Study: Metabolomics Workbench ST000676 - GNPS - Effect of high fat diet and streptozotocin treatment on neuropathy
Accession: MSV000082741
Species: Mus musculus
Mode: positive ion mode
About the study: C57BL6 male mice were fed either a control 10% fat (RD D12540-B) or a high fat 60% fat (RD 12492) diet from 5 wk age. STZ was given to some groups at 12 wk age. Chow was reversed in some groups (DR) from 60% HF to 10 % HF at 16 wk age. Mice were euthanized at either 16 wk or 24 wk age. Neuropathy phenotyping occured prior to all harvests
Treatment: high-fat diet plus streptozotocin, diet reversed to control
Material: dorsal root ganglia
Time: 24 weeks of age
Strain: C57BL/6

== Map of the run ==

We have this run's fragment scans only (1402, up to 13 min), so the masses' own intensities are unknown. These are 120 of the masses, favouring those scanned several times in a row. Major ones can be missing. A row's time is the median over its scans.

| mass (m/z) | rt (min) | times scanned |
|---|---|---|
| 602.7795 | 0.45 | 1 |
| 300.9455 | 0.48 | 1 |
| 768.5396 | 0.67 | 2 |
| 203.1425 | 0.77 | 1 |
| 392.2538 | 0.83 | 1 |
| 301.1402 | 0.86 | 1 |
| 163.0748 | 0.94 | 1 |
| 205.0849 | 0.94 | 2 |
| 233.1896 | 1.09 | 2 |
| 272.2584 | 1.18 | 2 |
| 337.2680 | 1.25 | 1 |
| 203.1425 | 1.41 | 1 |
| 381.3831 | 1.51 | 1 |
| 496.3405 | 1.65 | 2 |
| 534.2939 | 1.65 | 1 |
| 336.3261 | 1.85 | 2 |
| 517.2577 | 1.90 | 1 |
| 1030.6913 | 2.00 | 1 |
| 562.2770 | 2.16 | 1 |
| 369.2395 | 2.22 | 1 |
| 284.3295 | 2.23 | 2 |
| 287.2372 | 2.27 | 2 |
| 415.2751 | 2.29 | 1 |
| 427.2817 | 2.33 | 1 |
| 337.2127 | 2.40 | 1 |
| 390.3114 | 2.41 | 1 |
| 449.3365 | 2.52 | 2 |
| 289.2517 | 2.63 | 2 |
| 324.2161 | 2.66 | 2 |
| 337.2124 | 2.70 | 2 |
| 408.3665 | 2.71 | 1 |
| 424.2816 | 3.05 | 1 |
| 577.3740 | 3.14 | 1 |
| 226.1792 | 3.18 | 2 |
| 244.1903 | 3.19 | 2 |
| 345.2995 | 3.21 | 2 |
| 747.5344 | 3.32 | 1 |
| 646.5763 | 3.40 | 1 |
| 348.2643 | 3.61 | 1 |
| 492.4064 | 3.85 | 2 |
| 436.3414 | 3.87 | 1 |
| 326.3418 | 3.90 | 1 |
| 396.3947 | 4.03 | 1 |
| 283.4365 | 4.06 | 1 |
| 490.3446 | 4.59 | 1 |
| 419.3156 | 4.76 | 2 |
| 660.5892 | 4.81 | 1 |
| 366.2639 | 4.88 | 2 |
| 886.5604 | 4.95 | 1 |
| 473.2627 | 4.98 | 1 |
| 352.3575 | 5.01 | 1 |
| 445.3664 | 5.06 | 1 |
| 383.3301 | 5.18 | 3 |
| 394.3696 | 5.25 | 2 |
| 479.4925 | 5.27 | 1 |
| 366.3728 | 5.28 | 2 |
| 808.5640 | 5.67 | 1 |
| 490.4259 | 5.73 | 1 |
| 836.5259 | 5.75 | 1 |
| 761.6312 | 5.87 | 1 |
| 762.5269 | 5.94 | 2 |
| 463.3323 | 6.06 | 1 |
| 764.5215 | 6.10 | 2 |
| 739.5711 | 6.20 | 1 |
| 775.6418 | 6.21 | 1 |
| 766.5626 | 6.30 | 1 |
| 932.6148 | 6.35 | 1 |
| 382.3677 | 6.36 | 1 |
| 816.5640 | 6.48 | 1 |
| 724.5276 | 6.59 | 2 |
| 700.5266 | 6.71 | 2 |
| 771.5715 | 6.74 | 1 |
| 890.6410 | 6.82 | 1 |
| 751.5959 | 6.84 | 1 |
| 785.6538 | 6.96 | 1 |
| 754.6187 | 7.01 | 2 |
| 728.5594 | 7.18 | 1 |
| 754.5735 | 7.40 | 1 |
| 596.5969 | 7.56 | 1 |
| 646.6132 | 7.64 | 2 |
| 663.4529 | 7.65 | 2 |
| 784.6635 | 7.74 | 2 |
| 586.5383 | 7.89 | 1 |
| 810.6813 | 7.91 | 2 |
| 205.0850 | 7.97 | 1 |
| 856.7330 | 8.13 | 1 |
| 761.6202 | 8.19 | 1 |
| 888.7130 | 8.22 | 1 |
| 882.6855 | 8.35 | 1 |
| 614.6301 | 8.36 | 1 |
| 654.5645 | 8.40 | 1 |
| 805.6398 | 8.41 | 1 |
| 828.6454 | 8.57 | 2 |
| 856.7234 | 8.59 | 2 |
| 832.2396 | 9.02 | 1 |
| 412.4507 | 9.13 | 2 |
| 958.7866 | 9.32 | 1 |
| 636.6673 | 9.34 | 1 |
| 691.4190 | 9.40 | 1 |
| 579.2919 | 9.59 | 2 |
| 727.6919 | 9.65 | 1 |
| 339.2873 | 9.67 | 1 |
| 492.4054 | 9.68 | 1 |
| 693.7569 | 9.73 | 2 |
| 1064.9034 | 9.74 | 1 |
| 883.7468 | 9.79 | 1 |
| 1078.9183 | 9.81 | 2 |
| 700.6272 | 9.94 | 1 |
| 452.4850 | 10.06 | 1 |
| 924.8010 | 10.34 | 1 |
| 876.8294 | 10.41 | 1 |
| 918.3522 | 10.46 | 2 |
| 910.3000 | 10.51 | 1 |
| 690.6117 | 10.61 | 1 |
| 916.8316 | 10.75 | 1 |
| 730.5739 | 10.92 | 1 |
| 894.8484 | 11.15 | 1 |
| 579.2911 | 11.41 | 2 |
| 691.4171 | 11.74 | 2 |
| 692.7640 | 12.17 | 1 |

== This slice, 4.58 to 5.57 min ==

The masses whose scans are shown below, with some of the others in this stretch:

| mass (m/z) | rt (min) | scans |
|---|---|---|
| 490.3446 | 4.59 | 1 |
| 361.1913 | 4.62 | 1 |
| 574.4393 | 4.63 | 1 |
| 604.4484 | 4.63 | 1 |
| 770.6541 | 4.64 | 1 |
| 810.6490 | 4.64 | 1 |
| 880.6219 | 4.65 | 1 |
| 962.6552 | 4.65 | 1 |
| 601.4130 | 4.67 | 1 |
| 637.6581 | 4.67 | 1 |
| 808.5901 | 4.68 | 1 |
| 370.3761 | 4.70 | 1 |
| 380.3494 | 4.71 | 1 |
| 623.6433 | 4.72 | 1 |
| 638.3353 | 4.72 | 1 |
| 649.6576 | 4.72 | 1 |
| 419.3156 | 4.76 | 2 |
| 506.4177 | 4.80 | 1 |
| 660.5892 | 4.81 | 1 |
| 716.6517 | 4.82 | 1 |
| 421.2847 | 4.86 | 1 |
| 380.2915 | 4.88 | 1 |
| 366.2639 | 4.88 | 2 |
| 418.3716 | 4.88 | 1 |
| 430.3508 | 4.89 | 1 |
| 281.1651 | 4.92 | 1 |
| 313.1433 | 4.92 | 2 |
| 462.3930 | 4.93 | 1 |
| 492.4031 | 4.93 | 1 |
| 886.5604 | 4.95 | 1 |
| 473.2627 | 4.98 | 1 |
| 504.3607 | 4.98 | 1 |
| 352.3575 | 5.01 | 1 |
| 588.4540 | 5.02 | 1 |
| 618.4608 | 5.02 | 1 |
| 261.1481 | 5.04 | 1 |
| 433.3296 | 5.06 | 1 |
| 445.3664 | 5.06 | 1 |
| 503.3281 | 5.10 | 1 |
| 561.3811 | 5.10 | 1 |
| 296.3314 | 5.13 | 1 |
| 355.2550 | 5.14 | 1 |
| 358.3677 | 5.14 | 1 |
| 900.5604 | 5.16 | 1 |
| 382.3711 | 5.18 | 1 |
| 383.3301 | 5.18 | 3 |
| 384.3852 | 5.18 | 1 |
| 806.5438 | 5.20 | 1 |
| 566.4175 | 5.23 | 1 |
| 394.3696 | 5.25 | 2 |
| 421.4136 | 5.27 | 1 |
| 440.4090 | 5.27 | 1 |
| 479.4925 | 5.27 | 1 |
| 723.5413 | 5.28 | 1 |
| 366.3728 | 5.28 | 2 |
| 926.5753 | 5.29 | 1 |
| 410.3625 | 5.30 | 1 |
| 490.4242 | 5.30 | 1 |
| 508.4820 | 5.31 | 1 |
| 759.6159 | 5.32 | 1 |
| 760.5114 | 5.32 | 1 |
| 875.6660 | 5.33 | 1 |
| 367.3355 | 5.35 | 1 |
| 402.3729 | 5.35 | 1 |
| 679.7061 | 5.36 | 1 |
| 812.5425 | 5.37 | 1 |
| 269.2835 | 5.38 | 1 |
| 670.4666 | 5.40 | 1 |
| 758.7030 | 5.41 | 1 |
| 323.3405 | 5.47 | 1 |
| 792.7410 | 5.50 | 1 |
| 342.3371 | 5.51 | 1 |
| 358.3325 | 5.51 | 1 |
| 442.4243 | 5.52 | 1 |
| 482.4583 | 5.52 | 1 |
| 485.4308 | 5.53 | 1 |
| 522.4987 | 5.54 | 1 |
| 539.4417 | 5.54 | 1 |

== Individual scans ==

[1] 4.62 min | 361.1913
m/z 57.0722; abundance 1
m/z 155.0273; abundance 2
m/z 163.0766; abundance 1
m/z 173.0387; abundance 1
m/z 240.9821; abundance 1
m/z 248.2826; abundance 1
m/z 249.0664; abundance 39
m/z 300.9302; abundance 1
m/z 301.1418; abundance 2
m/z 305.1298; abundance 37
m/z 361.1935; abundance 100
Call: C21H30O3P+; most likely C21H29O3P as [M+H]+. No structure assigned. Likely class: Benzene and substituted derivatives.
Peak formulas, by exact mass: 249.0664 C13H14O3P+; 305.1298 C17H22O3P+; 361.1935 precursor

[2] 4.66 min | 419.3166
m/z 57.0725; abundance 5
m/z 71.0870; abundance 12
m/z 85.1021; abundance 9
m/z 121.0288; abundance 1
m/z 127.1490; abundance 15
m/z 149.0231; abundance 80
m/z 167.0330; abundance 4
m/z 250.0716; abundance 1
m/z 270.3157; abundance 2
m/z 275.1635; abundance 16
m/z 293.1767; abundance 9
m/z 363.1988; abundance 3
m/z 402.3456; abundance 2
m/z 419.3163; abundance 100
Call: [M+H]+ of C26H42O4; probably Diisononyl phthalate, CC(C)CCCCCCOC(=O)c1ccccc1C(=O)OCCCCCCC(C)C or a near isomer. Likely class: Benzene and substituted derivatives.
Peak formulas, by exact mass: 85.1021 C6H13+; 127.1490 C9H19+; 149.0231 C8H5O3+; 167.0330 C8H7O4+; 275.1635 C17H23O3+; 419.3163 precursor

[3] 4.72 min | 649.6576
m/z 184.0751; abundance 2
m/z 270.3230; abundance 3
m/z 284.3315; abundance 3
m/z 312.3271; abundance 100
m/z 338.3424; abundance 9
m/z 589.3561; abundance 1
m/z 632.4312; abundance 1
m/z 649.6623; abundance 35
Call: [M+H]+ of C42H84N2O2; probably N-[1-(icosanoylamino)ethyl]icosanamide, CCCCCCCCCCCCCCCCCCCC(=O)NC(C)NC(=O)CCCCCCCCCCCCCCCCCCC or a near isomer.
Peak formulas, by exact mass: 312.3271 C20H42NO+; 338.3424 C22H44NO+; 649.6623 precursor

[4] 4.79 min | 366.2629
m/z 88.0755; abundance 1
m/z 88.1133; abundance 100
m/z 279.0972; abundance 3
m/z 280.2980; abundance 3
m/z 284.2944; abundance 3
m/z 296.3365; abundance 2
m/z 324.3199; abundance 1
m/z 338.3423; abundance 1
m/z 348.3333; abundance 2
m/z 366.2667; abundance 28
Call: Tentative composition C21H36NO4+. A better scan would help confirm this.

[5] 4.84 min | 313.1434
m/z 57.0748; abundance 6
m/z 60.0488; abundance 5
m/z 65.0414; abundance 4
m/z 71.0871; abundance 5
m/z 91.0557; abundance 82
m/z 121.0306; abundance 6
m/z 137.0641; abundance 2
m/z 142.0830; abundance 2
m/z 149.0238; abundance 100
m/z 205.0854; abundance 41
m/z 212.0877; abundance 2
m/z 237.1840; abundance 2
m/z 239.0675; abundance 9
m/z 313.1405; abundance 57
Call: [M+H]+ of C19H20O4; probably Benzyl butyl phthalate, CCCCOC(=O)c1ccccc1C(=O)OCc1ccccc1 or a near isomer. Likely class: Benzene and substituted derivatives. A better scan would help confirm this.
Peak formulas, by exact mass: 149.0238 C8H5O3+; 205.0854 C12H13O3+; 313.1405 precursor

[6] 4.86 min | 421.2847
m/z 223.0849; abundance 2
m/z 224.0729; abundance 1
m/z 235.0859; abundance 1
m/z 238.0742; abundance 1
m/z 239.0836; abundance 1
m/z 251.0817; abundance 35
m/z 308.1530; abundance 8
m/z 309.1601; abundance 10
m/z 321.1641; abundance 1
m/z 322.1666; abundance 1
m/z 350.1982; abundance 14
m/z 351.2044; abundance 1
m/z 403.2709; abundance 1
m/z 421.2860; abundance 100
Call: C27H37N2O2+; most likely C27H36N2O2 as [M+H]+. No structure assigned. Likely class: Anthracenes.
Peak formulas, by exact mass: 251.0817 C15H11N2O2+; 308.1530 C19H20N2O2+•; 309.1601 C19H21N2O2+; 350.1982 C22H26N2O2+•; 421.2860 precursor
Candidates for C27H36N2O2 [M+H]+, with the chance of each: CCCCCCCCNc1ccc(NCCCCC)c2c1C(=O)c1ccccc1C2=O (in silico): 14%; 1-(2-ethylhexylamino)-4-(pentylamino)anthracene-9,10-dione, CCCCCNc1ccc(NCC(CC)CCCC)c2c1C(=O)c1ccccc1C2=O: 6%; CCCCC(CC)CNc1ccc(NCCC(C)C)c2c1C(=O)c1ccccc1C2=O: 4%; none of these: 76%

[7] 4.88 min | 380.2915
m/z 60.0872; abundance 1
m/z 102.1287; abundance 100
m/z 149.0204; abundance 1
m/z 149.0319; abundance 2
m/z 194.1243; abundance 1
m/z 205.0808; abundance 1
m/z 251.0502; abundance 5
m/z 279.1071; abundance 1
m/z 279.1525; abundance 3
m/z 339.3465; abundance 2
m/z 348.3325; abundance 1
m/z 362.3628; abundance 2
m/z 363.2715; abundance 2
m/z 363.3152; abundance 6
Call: Formula candidates: C19H43NO4P+, score 0.16. Low-mass fragments fit 102.1287 C6H16N+.

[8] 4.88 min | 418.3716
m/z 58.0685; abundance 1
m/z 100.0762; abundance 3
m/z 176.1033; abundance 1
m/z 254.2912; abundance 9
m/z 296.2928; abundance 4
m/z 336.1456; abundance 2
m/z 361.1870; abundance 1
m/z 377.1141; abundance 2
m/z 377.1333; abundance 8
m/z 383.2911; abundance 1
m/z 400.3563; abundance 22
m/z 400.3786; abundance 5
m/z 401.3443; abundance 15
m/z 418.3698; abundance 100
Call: Mass differences fit NH3 to 401.3443. Low-mass fragments fit 100.0762 C5H10NO+.

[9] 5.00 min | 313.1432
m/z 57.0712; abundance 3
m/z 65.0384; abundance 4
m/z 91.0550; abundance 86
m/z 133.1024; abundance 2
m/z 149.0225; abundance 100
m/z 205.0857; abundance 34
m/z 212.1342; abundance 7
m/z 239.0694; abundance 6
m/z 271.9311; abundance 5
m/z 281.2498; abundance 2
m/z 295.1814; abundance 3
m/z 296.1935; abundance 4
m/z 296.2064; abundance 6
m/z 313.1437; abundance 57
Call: [M+H]+ of C19H20O4; probably Benzyl butyl phthalate, CCCCOC(=O)c1ccccc1C(=O)OCc1ccccc1 or a near isomer. Likely class: Benzene and substituted derivatives.
Peak formulas, by exact mass: 65.0384 C5H5+; 91.0550 C7H7+; 149.0225 C8H5O3+; 205.0857 C12H13O3+; 239.0694 C15H11O3+; 313.1437 precursor

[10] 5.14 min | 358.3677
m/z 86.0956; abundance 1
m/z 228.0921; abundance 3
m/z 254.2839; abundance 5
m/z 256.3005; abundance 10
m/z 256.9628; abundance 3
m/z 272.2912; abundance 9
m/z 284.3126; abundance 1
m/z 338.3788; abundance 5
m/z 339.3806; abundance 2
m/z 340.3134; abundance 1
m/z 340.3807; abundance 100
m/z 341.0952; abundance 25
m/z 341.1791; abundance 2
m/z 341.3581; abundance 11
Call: Tentative composition C22H48NO2+. The call may need more than this one scan.

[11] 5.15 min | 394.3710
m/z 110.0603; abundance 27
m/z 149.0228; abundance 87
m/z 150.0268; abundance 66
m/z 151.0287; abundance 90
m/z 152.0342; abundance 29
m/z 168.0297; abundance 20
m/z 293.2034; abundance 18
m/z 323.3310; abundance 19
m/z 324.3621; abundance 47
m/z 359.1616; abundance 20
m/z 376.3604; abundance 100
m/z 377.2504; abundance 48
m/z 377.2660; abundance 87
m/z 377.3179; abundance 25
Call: Mass differences fit H2O to 376.3604. Low-mass fragments fit 110.0603 C6H8NO+.

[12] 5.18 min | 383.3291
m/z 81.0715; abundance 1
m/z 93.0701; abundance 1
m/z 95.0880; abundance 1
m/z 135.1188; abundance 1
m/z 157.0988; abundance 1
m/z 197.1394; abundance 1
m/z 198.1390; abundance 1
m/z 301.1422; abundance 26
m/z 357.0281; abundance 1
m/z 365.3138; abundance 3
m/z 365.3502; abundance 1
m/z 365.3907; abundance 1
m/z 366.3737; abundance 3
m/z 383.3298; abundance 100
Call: Tentative composition C27H43O+. The call may need more than this one scan.

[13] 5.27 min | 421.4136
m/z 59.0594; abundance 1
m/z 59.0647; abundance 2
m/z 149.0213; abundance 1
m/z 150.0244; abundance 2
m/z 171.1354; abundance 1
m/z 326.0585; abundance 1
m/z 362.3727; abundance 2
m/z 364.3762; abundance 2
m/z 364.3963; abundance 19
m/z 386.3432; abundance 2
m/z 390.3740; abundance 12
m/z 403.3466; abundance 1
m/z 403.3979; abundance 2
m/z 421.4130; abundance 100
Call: Tentative composition C27H53N2O+. A better scan would help confirm this.

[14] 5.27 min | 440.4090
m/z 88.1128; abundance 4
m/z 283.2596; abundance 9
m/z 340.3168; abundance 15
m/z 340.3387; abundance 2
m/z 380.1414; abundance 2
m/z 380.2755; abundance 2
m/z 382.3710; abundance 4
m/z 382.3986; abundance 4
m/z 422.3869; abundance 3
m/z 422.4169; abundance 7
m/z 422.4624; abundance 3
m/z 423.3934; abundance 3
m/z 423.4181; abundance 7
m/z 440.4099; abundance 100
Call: Tentative composition C27H54NO3+. A better scan would help confirm this.

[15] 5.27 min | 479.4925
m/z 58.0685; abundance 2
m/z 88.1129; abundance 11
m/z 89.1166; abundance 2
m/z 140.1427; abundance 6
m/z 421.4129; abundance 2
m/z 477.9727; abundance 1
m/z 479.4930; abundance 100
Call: Tentative composition C31H63N2O+.
Peak formulas, by exact mass: 88.1129 C5H14N+; 140.1427 C9H18N+; 421.4129 C27H53N2O+; 479.4930 precursor

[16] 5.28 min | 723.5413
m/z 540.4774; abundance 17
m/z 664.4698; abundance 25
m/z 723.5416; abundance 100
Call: Tentatively the lipid SM 34:2;O2 (C39H77N2O6P, [M+Na]+).
Peak formulas, by exact mass: 664.4698 C36H68NNaO6P+; 723.5416 precursor

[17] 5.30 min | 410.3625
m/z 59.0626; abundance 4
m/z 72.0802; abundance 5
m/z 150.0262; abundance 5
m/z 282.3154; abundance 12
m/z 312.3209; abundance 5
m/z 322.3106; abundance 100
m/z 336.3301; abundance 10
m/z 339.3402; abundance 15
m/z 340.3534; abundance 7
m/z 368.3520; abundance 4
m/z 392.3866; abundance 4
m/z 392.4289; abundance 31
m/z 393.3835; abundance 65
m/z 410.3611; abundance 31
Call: Tentative composition C25H48NO3+.
Peak formulas, by exact mass: 72.0802 C4H10N+; 282.3154 C19H40N+; 322.3106 C21H40NO+; 368.3520 C23H46NO2+; 410.3611 precursor

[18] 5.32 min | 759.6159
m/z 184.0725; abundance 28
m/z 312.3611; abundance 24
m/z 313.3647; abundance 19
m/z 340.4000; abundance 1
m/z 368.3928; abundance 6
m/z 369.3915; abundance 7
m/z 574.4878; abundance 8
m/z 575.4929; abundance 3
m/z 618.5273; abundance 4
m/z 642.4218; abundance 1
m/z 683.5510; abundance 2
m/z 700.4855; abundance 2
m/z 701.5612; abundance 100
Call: Tentative composition C44H85N2NaO4P+. A better scan would help confirm this.
Peak formulas, by exact mass: 312.3611 C21H46N+; 701.5612 C42H79NaO4P+

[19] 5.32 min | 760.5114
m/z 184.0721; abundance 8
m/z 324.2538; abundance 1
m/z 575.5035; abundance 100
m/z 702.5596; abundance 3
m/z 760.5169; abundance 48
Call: Tentative composition C40H75NO10P+. Likely class: Glycerophospholipids.
Peak formulas, by exact mass: 184.0721 C5H15NO4P+; 575.5035 C37H67O4+; 760.5169 precursor

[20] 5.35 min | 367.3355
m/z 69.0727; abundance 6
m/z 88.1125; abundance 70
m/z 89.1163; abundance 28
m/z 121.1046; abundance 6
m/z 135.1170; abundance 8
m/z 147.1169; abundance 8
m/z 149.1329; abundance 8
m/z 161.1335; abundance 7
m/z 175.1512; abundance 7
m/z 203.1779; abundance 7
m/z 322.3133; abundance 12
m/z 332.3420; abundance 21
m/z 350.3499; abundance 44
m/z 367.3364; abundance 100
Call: Tentative composition C27H43+. Another ion of the same compound would help confirm this.

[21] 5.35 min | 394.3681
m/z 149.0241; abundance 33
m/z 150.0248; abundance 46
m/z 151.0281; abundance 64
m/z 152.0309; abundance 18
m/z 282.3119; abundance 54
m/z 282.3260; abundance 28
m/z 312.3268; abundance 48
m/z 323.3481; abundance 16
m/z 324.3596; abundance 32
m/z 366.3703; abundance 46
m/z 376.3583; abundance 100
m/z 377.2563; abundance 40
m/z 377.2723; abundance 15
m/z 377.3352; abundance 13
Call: Mass differences fit H2O to 376.3583.

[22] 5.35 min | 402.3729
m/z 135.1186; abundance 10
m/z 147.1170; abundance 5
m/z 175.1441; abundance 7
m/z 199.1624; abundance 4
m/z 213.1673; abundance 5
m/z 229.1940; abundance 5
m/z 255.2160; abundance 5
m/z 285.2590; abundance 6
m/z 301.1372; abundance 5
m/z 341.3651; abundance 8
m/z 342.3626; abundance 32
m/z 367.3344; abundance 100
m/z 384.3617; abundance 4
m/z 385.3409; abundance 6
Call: Tentative composition C27H48NO+. A better scan would help confirm this.
Peak formulas, by exact mass: 147.1170 C11H15+; 229.1940 C17H25+; 285.2590 C21H33+; 367.3344 C27H43+

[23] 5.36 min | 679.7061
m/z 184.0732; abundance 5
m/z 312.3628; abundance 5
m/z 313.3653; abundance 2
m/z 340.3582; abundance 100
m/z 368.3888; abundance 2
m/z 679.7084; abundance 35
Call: The ion at 340.3582 would be the monomer if this is a proton-bound dimer. Formula candidates: C44H91N2O2+, score 0.57. Under C44H91N2O2+: assigned product ions: 340.3582 C22H46NO+, 312.3628 C21H46N+.

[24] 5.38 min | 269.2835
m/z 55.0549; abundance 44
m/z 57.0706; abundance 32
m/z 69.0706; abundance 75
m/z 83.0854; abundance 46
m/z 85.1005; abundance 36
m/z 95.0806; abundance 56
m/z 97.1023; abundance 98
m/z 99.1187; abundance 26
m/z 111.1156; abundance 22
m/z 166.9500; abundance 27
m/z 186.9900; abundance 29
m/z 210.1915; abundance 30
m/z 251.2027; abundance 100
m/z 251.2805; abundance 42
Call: C18H37O+; most likely C18H36O as [M+H]+. No structure assigned.

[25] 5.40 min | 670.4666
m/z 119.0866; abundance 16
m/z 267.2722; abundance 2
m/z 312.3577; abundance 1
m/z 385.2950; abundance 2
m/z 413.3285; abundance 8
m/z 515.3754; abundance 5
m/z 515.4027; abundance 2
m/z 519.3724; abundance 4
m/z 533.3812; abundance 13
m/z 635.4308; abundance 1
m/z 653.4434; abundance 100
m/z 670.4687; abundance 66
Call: C40H64NO7+; most likely C40H60O7 as [M+NH4]+. No structure assigned.
Peak formulas, by exact mass: 515.3754 C32H51O5+; 533.3812 C32H53O6+; 653.4434 C40H61O7+; 670.4687 precursor

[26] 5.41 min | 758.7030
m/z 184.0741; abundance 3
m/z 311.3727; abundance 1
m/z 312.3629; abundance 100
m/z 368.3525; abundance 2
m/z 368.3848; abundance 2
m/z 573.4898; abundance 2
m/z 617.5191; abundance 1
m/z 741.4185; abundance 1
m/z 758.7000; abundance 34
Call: Formula candidates: C49H92NO4+, score 0.69.

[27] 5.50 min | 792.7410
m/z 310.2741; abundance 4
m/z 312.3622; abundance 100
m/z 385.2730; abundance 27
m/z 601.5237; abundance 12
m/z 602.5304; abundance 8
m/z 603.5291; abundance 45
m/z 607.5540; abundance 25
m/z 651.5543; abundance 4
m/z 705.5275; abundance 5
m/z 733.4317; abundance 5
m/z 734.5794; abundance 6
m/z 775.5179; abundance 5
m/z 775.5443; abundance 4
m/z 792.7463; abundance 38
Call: Tentative composition C50H98NO5+. A better scan would help confirm this.
Peak formulas, by exact mass: 310.2741 C19H36NO2+; 312.3622 C21H46N+; 792.7463 precursor

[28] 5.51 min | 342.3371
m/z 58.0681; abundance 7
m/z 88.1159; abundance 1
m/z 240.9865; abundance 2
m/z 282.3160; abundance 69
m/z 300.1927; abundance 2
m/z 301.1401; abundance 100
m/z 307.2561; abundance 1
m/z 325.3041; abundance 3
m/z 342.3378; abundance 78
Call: Tentative composition C21H44NO2+.

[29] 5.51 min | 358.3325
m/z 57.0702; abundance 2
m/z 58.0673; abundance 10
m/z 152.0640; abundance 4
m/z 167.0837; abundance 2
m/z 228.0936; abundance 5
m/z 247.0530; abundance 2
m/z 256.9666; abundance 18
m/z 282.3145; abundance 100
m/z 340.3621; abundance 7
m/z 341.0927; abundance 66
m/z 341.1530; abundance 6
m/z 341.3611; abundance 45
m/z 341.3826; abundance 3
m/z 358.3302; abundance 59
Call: Tentative composition C21H44NO3+.

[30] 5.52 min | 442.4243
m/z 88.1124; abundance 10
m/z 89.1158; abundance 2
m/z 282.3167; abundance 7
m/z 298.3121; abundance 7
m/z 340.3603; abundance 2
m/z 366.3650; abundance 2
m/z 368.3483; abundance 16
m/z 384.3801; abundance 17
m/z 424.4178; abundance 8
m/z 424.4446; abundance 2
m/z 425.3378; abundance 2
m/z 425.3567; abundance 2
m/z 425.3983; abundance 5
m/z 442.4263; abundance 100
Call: Tentative composition C27H56NO3+. A better scan would help confirm this.

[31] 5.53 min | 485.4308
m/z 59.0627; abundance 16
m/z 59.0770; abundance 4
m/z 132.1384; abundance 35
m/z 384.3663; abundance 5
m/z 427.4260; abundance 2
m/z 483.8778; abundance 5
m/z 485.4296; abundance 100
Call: Composition C28H57N2O4+; not identified further. Another ion of the same compound would help confirm this.
Peak formulas, by exact mass: 132.1384 C7H18NO+; 427.4260 C26H55N2O2+; 485.4296 precursor

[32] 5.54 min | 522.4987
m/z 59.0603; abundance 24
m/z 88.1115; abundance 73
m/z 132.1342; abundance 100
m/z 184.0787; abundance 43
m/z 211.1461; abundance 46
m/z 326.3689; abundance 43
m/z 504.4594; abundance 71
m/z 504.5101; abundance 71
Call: Low-mass fragments fit 88.1115 C5H14N+, 59.0603 C2H7N2+.

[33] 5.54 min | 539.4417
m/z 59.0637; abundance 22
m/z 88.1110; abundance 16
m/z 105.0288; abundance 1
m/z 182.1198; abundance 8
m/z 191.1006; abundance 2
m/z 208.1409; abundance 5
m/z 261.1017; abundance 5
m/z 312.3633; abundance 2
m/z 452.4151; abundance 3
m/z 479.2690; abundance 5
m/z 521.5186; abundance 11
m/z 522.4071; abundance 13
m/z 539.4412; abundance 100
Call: Tentative composition C31H59N2O5+. Another ion of the same compound would help confirm this.

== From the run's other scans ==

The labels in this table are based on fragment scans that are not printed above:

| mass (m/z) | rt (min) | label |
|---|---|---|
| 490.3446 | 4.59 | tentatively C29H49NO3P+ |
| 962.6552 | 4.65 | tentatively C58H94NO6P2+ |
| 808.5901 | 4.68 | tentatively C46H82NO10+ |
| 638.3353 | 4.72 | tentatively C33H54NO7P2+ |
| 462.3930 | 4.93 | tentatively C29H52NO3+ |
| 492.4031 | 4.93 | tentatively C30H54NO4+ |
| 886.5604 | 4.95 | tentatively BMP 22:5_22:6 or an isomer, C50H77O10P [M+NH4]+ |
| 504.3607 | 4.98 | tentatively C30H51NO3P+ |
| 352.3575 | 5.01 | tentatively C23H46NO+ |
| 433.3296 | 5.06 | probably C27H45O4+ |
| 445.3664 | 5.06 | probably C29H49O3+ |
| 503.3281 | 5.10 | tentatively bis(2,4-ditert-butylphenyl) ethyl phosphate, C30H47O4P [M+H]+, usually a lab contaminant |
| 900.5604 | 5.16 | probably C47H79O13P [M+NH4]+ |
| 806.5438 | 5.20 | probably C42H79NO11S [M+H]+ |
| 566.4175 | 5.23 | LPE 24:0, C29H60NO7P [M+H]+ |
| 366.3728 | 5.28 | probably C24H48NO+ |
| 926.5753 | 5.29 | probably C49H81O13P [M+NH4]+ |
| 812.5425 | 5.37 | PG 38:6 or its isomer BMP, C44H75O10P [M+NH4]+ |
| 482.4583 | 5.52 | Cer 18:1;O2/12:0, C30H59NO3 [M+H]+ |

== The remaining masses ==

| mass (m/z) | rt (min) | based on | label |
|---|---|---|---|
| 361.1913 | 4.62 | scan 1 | probably C21H29O3P [M+H]+ |
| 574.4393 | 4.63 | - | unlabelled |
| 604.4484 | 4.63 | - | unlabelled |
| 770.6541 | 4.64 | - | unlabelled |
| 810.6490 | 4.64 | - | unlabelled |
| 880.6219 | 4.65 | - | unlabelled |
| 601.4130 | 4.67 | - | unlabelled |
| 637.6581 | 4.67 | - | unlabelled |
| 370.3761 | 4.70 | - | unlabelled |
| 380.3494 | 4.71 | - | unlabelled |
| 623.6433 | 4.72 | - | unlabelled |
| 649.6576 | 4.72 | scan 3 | likely N-[1-(icosanoylamino)ethyl]icosanamide or an isomer, C42H84N2O2 [M+H]+ |
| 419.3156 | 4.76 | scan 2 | likely Diisononyl phthalate or an isomer, C26H42O4 [M+H]+, usually a lab contaminant |
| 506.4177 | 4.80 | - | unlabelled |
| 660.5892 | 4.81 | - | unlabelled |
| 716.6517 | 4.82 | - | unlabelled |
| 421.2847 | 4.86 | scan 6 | probably C27H36N2O2 [M+H]+ |
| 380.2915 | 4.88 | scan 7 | unlabelled |
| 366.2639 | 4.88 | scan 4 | tentatively C21H36NO4+ |
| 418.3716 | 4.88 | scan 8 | unlabelled |
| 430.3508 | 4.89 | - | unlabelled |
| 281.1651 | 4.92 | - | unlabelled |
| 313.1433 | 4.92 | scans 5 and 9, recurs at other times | likely Benzyl butyl phthalate or an isomer, C19H20O4 [M+H]+, usually a lab contaminant (perhaps background, or a peak's tail) |
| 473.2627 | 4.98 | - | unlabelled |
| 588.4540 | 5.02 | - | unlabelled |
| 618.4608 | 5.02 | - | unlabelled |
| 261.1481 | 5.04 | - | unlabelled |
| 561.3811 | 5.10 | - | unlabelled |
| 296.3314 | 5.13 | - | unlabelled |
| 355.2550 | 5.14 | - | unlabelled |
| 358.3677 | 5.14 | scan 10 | tentatively C22H48NO2+ |
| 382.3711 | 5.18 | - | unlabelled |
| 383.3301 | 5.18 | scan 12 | tentatively C27H43O+ |
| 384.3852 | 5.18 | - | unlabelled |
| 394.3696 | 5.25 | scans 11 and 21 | unlabelled |
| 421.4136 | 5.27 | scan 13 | tentatively C27H53N2O+ |
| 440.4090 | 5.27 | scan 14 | tentatively C27H54NO3+ |
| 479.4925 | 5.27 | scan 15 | tentatively C31H63N2O+ |
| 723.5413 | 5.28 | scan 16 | tentatively SM 34:2;O2, C39H77N2O6P [M+Na]+ |
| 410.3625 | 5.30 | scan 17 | tentatively C25H48NO3+ |
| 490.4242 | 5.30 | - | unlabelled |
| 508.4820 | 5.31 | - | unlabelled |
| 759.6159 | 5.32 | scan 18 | tentatively C44H85N2NaO4P+ |
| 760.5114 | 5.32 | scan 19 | tentatively C40H75NO10P+ |
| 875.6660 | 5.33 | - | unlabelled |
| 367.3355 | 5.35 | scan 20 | tentatively C27H43+ |
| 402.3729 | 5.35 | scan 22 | tentatively C27H48NO+ |
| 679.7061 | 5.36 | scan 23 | unlabelled |
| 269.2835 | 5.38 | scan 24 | probably C18H36O [M+H]+ |
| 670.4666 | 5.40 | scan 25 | probably C40H60O7 [M+NH4]+ |
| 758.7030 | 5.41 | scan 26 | unlabelled |
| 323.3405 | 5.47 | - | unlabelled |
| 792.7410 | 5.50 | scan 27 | tentatively C50H98NO5+ |
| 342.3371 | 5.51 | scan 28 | tentatively C21H44NO2+ |
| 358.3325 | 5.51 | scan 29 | tentatively C21H44NO3+ |
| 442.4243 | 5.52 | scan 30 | tentatively C27H56NO3+ |
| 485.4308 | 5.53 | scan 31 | probably C28H57N2O4+ |
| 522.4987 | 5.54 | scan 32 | unlabelled |
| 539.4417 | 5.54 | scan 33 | tentatively C31H59N2O5+ |